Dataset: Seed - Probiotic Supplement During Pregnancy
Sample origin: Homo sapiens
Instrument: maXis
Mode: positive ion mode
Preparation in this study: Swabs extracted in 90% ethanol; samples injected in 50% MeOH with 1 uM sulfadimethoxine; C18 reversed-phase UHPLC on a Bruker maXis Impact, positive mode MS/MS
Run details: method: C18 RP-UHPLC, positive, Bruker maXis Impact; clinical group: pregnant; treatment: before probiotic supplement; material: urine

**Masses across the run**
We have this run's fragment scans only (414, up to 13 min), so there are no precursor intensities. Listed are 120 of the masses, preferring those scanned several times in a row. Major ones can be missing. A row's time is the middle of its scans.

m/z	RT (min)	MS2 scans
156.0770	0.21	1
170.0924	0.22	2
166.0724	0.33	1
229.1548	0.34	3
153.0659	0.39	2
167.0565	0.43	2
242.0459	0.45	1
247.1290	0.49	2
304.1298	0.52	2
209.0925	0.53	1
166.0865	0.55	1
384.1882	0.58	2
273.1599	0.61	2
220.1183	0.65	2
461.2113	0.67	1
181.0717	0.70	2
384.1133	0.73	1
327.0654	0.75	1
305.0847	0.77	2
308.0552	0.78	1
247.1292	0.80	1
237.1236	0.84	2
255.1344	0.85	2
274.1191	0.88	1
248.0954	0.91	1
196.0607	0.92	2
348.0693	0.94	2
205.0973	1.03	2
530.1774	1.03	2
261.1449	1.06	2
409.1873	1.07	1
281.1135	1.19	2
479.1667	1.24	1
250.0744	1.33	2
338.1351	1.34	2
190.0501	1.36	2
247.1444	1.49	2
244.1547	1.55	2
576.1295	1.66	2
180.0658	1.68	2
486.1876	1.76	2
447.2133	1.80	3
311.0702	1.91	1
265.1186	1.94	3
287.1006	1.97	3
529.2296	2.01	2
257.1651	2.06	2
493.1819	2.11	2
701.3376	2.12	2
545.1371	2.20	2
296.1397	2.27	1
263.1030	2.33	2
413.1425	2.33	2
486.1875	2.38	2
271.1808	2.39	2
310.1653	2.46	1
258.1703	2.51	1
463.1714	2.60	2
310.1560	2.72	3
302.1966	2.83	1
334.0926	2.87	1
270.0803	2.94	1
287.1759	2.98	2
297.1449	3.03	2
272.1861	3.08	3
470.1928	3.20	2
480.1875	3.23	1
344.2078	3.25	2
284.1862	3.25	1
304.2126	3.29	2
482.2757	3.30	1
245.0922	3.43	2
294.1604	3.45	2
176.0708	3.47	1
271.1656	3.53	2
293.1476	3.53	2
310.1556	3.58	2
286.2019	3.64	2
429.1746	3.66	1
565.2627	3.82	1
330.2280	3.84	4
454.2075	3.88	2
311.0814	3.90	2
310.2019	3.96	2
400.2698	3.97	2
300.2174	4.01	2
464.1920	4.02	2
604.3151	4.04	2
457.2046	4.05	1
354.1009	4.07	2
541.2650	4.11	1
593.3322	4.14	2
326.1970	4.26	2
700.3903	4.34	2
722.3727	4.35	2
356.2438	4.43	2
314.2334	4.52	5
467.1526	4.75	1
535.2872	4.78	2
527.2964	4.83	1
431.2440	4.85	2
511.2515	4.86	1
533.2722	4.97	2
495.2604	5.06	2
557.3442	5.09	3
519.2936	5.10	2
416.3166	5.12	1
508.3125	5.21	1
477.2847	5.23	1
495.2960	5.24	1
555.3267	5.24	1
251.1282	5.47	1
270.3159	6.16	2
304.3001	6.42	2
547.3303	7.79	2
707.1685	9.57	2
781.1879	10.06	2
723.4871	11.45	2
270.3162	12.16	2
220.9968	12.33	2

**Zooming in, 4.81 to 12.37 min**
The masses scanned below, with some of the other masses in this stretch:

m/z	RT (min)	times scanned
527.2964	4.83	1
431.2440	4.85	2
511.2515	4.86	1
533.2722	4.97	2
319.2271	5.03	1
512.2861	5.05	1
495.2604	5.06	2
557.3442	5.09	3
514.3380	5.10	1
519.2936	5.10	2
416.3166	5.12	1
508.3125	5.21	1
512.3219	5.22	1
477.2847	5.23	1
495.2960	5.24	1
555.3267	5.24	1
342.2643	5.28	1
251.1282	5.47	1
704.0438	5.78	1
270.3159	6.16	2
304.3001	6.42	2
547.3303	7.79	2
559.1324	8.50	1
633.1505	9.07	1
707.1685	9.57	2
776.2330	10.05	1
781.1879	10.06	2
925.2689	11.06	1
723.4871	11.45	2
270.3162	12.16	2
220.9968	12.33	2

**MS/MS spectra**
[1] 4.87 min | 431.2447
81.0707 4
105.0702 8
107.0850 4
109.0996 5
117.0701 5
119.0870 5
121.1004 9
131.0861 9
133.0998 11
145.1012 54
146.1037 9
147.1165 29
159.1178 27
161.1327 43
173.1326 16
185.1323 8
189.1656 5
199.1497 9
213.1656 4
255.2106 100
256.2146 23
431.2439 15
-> [M+H-2H2O]+ of C25H38O8; probably Androsterone glucuronide, CC12CCC3C(CCC4CC(OC5OC(C(=O)O)C(O)C(O)C5O)CCC43C)C1CCC2=O or a near isomer. (p = 0.82).
Assigned peaks:
  81.0707 C6H9+
  105.0702 C8H9+
  107.0850 C8H11+
  117.0701 C9H9+
  121.1004 C9H13+
  131.0861 C10H11+
  145.1012 C11H13+
  147.1165 C11H15+
  159.1178 C12H15+
  161.1327 C12H17+
  173.1326 C13H17+
  185.1323 C14H17+
  255.2106 C19H27+
  431.2439 C25H35O6+ precursor

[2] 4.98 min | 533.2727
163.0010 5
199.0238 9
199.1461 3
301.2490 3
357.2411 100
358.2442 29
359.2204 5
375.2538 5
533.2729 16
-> Likely formula C27H42O9 ([M+Na]+, ion C27H42NaO9+). (p = 0.88). Class: Steroids and steroid derivatives.
Assigned peaks:
  163.0010 C6H4NaO4+
  199.0238 C8H7O6+
  357.2411 C21H34NaO3+
  359.2204 C20H32NaO4+
  375.2538 C23H35O4+
  533.2729 C27H42NaO9+ precursor
Chance of each structure for C27H42O9 [M+Na]+:
  17alpha-hydroxypregnanolone glucuronide, CC(=O)C1(O)CCC2C3CCC4CC(OC5OC(C(=O)O)C(O)C(O)C5O)CCC4(C)C3CCC21C: 0.08
  CC12CCC(O)CC1CCC1C2CCC2(C)C(C(=O)COC3OC(C(=O)O)C(O)C(O)C3O)CCC12: 0.06
  other: 0.86

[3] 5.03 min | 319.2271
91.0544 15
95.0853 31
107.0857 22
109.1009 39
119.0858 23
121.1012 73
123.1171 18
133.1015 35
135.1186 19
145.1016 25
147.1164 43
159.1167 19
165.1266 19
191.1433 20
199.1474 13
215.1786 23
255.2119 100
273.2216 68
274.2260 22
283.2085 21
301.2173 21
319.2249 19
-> Ion formula C20H31O3+; adduct and structure open. (p = 1.00). Class: Prenol lipids.
Assigned peaks:
  91.0544 C7H7+
  95.0853 C7H11+
  107.0857 C8H11+
  109.1009 C8H13+
  119.0858 C9H11+
  121.1012 C9H13+
  123.1171 C9H15+
  133.1015 C10H13+
  145.1016 C11H13+
  147.1164 C11H15+
  159.1167 C12H15+
  165.1266 C11H17O+
  191.1433 C13H19O+
  199.1474 C15H19+
  255.2119 C19H27+ (loss of CH2O2 + H2O)
  273.2216 C19H29O+ (loss of CH2O2)
  301.2173 C20H29O2+ (loss of H2O)
  319.2249 C20H31O3+ precursor

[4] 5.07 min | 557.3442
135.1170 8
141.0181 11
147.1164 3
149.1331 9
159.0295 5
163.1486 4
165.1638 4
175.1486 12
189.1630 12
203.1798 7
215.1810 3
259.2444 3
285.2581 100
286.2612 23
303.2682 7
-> Likely formula C28H45NO9 ([M+NH4]+, ion C28H49N2O9+). (p = 0.76). Class: Steroids and steroid derivatives.
Assigned peaks:
  135.1170 C10H15+
  141.0181 C6H5O4+
  149.1331 C11H17+
  159.0295 C6H7O5+
  163.1486 C12H19+
  165.1638 C12H21+
  175.1486 C13H19+
  189.1630 C14H21+
  203.1798 C15H23+
  285.2581 C21H33+
  303.2682 C21H35O+
Chance of each structure for C28H45NO9 [M+NH4]+:
  CC(OC1OC(C(=O)O)C(O)C(O)C1O)C1CCC2C3CCC4CC(OC(N)=O)CCC4(C)C3CCC12C (in silico): 0.07
  CC(OC(N)=O)C1CCC2C3CCC4CC(OC5OC(C(=O)O)C(O)C(O)C5O)CCC4(C)C3CCC12C (in silico): 0.03
  other: 0.90

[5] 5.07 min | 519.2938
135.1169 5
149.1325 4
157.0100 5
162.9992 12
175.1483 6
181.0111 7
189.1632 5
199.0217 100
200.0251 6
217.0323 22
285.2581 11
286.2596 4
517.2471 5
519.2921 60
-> Ion formula C27H44NaO8+; adduct and structure open. (p = 1.00).
Assigned peaks:
  135.1169 C10H15+
  149.1325 C11H17+
  157.0100 C4H6NaO5+
  175.1483 C13H19+
  181.0111 C6H6NaO5+
  189.1632 C14H21+
  199.0217 C6H8NaO6+
  217.0323 C6H10NaO7+
  285.2581 C21H33+
  519.2921 C27H44NaO8+ precursor

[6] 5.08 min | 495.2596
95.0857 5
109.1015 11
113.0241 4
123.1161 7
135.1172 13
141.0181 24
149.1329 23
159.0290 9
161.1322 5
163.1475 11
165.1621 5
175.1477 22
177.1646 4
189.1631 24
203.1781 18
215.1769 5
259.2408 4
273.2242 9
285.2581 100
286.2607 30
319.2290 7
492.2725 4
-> Likely formula C26H38O9 ([M+H]+, ion C26H39O9+). Another ion of the same compound would help confirm this. (p = 0.82).
Assigned peaks:
  95.0857 C7H11+
  109.1015 C8H13+
  113.0241 C5H5O3+
  123.1161 C9H15+
  135.1172 C10H15+
  141.0181 C6H5O4+
  149.1329 C11H17+
  159.0290 C6H7O5+
  161.1322 C12H17+
  163.1475 C12H19+
  175.1477 C13H19+
  177.1646 C13H21+
  189.1631 C14H21+
  285.2581 C21H33+

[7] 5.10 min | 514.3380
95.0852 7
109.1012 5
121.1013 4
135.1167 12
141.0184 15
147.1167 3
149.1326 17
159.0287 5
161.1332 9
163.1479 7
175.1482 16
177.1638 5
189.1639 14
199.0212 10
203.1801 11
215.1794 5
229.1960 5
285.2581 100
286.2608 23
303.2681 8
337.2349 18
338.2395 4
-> [M+NH4]+ of C27H44O8; a weak lead is Pregnanediol glucuronide, CC(O)C1CCC2C3CCC4CC(OC5OC(C(=O)O)C(O)C(O)C5O)CCC4(C)C3CCC12C or something close to it. (p = 0.57).
Assigned peaks:
  95.0852 C7H11+
  109.1012 C8H13+
  121.1013 C9H13+
  135.1167 C10H15+
  141.0184 C6H5O4+
  149.1326 C11H17+
  159.0287 C6H7O5+
  161.1332 C12H17+
  163.1479 C12H19+
  175.1482 C13H19+
  177.1638 C13H21+
  189.1639 C14H21+
  203.1801 C15H23+
  215.1794 C16H23+
  229.1960 C17H25+
  285.2581 C21H33+
  303.2681 C21H35O+

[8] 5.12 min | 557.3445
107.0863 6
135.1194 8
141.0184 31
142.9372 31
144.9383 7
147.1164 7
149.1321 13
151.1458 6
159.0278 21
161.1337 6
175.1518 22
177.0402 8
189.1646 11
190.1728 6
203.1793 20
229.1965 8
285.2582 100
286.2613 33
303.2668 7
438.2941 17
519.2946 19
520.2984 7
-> Likely formula C28H45NO9 ([M+NH4]+, ion C28H49N2O9+). (p = 0.73). Class: Steroids and steroid derivatives.
Assigned peaks:
  107.0863 C8H11+
  141.0184 C6H5O4+
  147.1164 C11H15+
  149.1321 C11H17+
  177.0402 C6H9O6+
  189.1646 C14H21+
  203.1793 C15H23+
  285.2582 C21H33+
Chance of each structure for C28H45NO9 [M+NH4]+:
  CC(OC1OC(C(=O)O)C(O)C(O)C1O)C1CCC2C3CCC4CC(OC(N)=O)CCC4(C)C3CCC12C (in silico): 0.07
  CC(OC(N)=O)C1CCC2C3CCC4CC(OC5OC(C(=O)O)C(O)C(O)C5O)CCC4(C)C3CCC12C (in silico): 0.03
  other: 0.90

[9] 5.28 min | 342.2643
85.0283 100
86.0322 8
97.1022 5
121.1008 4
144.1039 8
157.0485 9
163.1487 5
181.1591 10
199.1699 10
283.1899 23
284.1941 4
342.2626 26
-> Ion formula C19H36NO4+; adduct and structure open. (p = 1.00). Class: Fatty Acyls.
Assigned peaks:
  85.0283 C4H5O2+
  97.1022 C7H13+
  163.1487 C12H19+
  181.1591 C12H21O+
  199.1699 C12H23O2+
  283.1899 C16H27O4+ (loss of C3H9N)
  342.2626 C19H36NO4+ precursor

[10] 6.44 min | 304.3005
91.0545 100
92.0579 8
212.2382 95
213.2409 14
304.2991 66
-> Ion formula C21H38N+; adduct and structure open. (p = 1.00). Class: Benzene and substituted derivatives.
Assigned peaks:
  91.0545 C7H7+
  212.2382 C14H30N+ (loss of C7H8)
  304.2991 C21H38N+ precursor

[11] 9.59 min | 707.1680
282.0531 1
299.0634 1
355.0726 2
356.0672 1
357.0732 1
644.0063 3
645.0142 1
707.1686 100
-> Reads as siloxane background ion. This scan alone may not settle the call. (p = 0.93)

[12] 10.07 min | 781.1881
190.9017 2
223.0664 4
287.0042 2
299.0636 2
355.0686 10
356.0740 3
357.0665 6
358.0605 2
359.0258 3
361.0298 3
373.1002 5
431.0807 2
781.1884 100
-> Reads as siloxane background ion. (p = 0.95)

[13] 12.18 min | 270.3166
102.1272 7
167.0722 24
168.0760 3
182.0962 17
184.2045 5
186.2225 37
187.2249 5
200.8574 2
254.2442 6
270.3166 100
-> Ion formula probably C18H40N+.

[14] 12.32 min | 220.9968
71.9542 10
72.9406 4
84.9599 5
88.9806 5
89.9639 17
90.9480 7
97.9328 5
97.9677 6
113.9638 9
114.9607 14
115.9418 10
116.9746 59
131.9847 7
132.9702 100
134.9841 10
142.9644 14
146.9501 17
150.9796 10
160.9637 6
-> Reads as inorganic or metal-containing ion. (p = 0.80)

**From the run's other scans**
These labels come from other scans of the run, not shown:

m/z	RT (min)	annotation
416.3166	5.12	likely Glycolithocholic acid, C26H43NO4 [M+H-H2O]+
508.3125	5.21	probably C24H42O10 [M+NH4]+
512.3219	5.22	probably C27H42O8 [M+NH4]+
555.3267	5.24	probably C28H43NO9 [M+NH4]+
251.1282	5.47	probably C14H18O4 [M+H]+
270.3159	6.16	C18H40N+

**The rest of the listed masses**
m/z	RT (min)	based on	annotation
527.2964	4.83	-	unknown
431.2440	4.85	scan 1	likely Androsterone glucuronide or an isomer, C25H38O8 [M+H-2H2O]+
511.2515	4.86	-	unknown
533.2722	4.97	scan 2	probably C27H42O9 [M+Na]+
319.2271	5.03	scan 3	C20H31O3+
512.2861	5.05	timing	probably [M+NH4]+ of the molecule that gives 495.2604 (C26H38O9)
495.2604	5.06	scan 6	probably C26H38O9 [M+H]+
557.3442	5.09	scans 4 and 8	probably C28H45NO9 [M+NH4]+
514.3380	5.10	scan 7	tentatively Pregnanediol glucuronide or an isomer, C27H44O8 [M+NH4]+
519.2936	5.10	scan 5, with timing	probably [M+Na]+ of the molecule that gives 514.3380 (tentatively Pregnanediol glucuronide or an isomer)
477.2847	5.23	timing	probably [M+H-H2O]+ of the molecule that gives 512.3219 (C27H42O8)
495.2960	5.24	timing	probably [M+H]+ of the molecule that gives 512.3219 (C27H42O8)
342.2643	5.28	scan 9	C19H36NO4+
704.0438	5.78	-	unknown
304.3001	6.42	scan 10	C21H38N+
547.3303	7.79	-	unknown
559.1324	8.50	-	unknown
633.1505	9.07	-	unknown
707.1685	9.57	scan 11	probably a siloxane background ion
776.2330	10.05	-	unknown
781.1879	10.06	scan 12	probably a siloxane background ion
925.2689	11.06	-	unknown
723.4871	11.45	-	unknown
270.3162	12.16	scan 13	tentatively C18H40N+
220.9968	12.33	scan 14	probably an inorganic or metal-containing ion

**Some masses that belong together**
- At 5.06 min, 2 masses probably come from one molecule, C26H38O9: 495.2604 [M+H]+ and 512.2861 [M+NH4]+.
- At 5.10 min, 2 masses probably come from one molecule, tentatively Pregnanediol glucuronide or an isomer (C27H44O8): 514.3380 [M+NH4]+ and 519.2936 [M+Na]+.
- At 5.22 min, 3 masses probably come from one molecule, C27H42O8: 512.3219 [M+NH4]+, 495.2960 [M+H]+ and 477.2847 [M+H-H2O]+.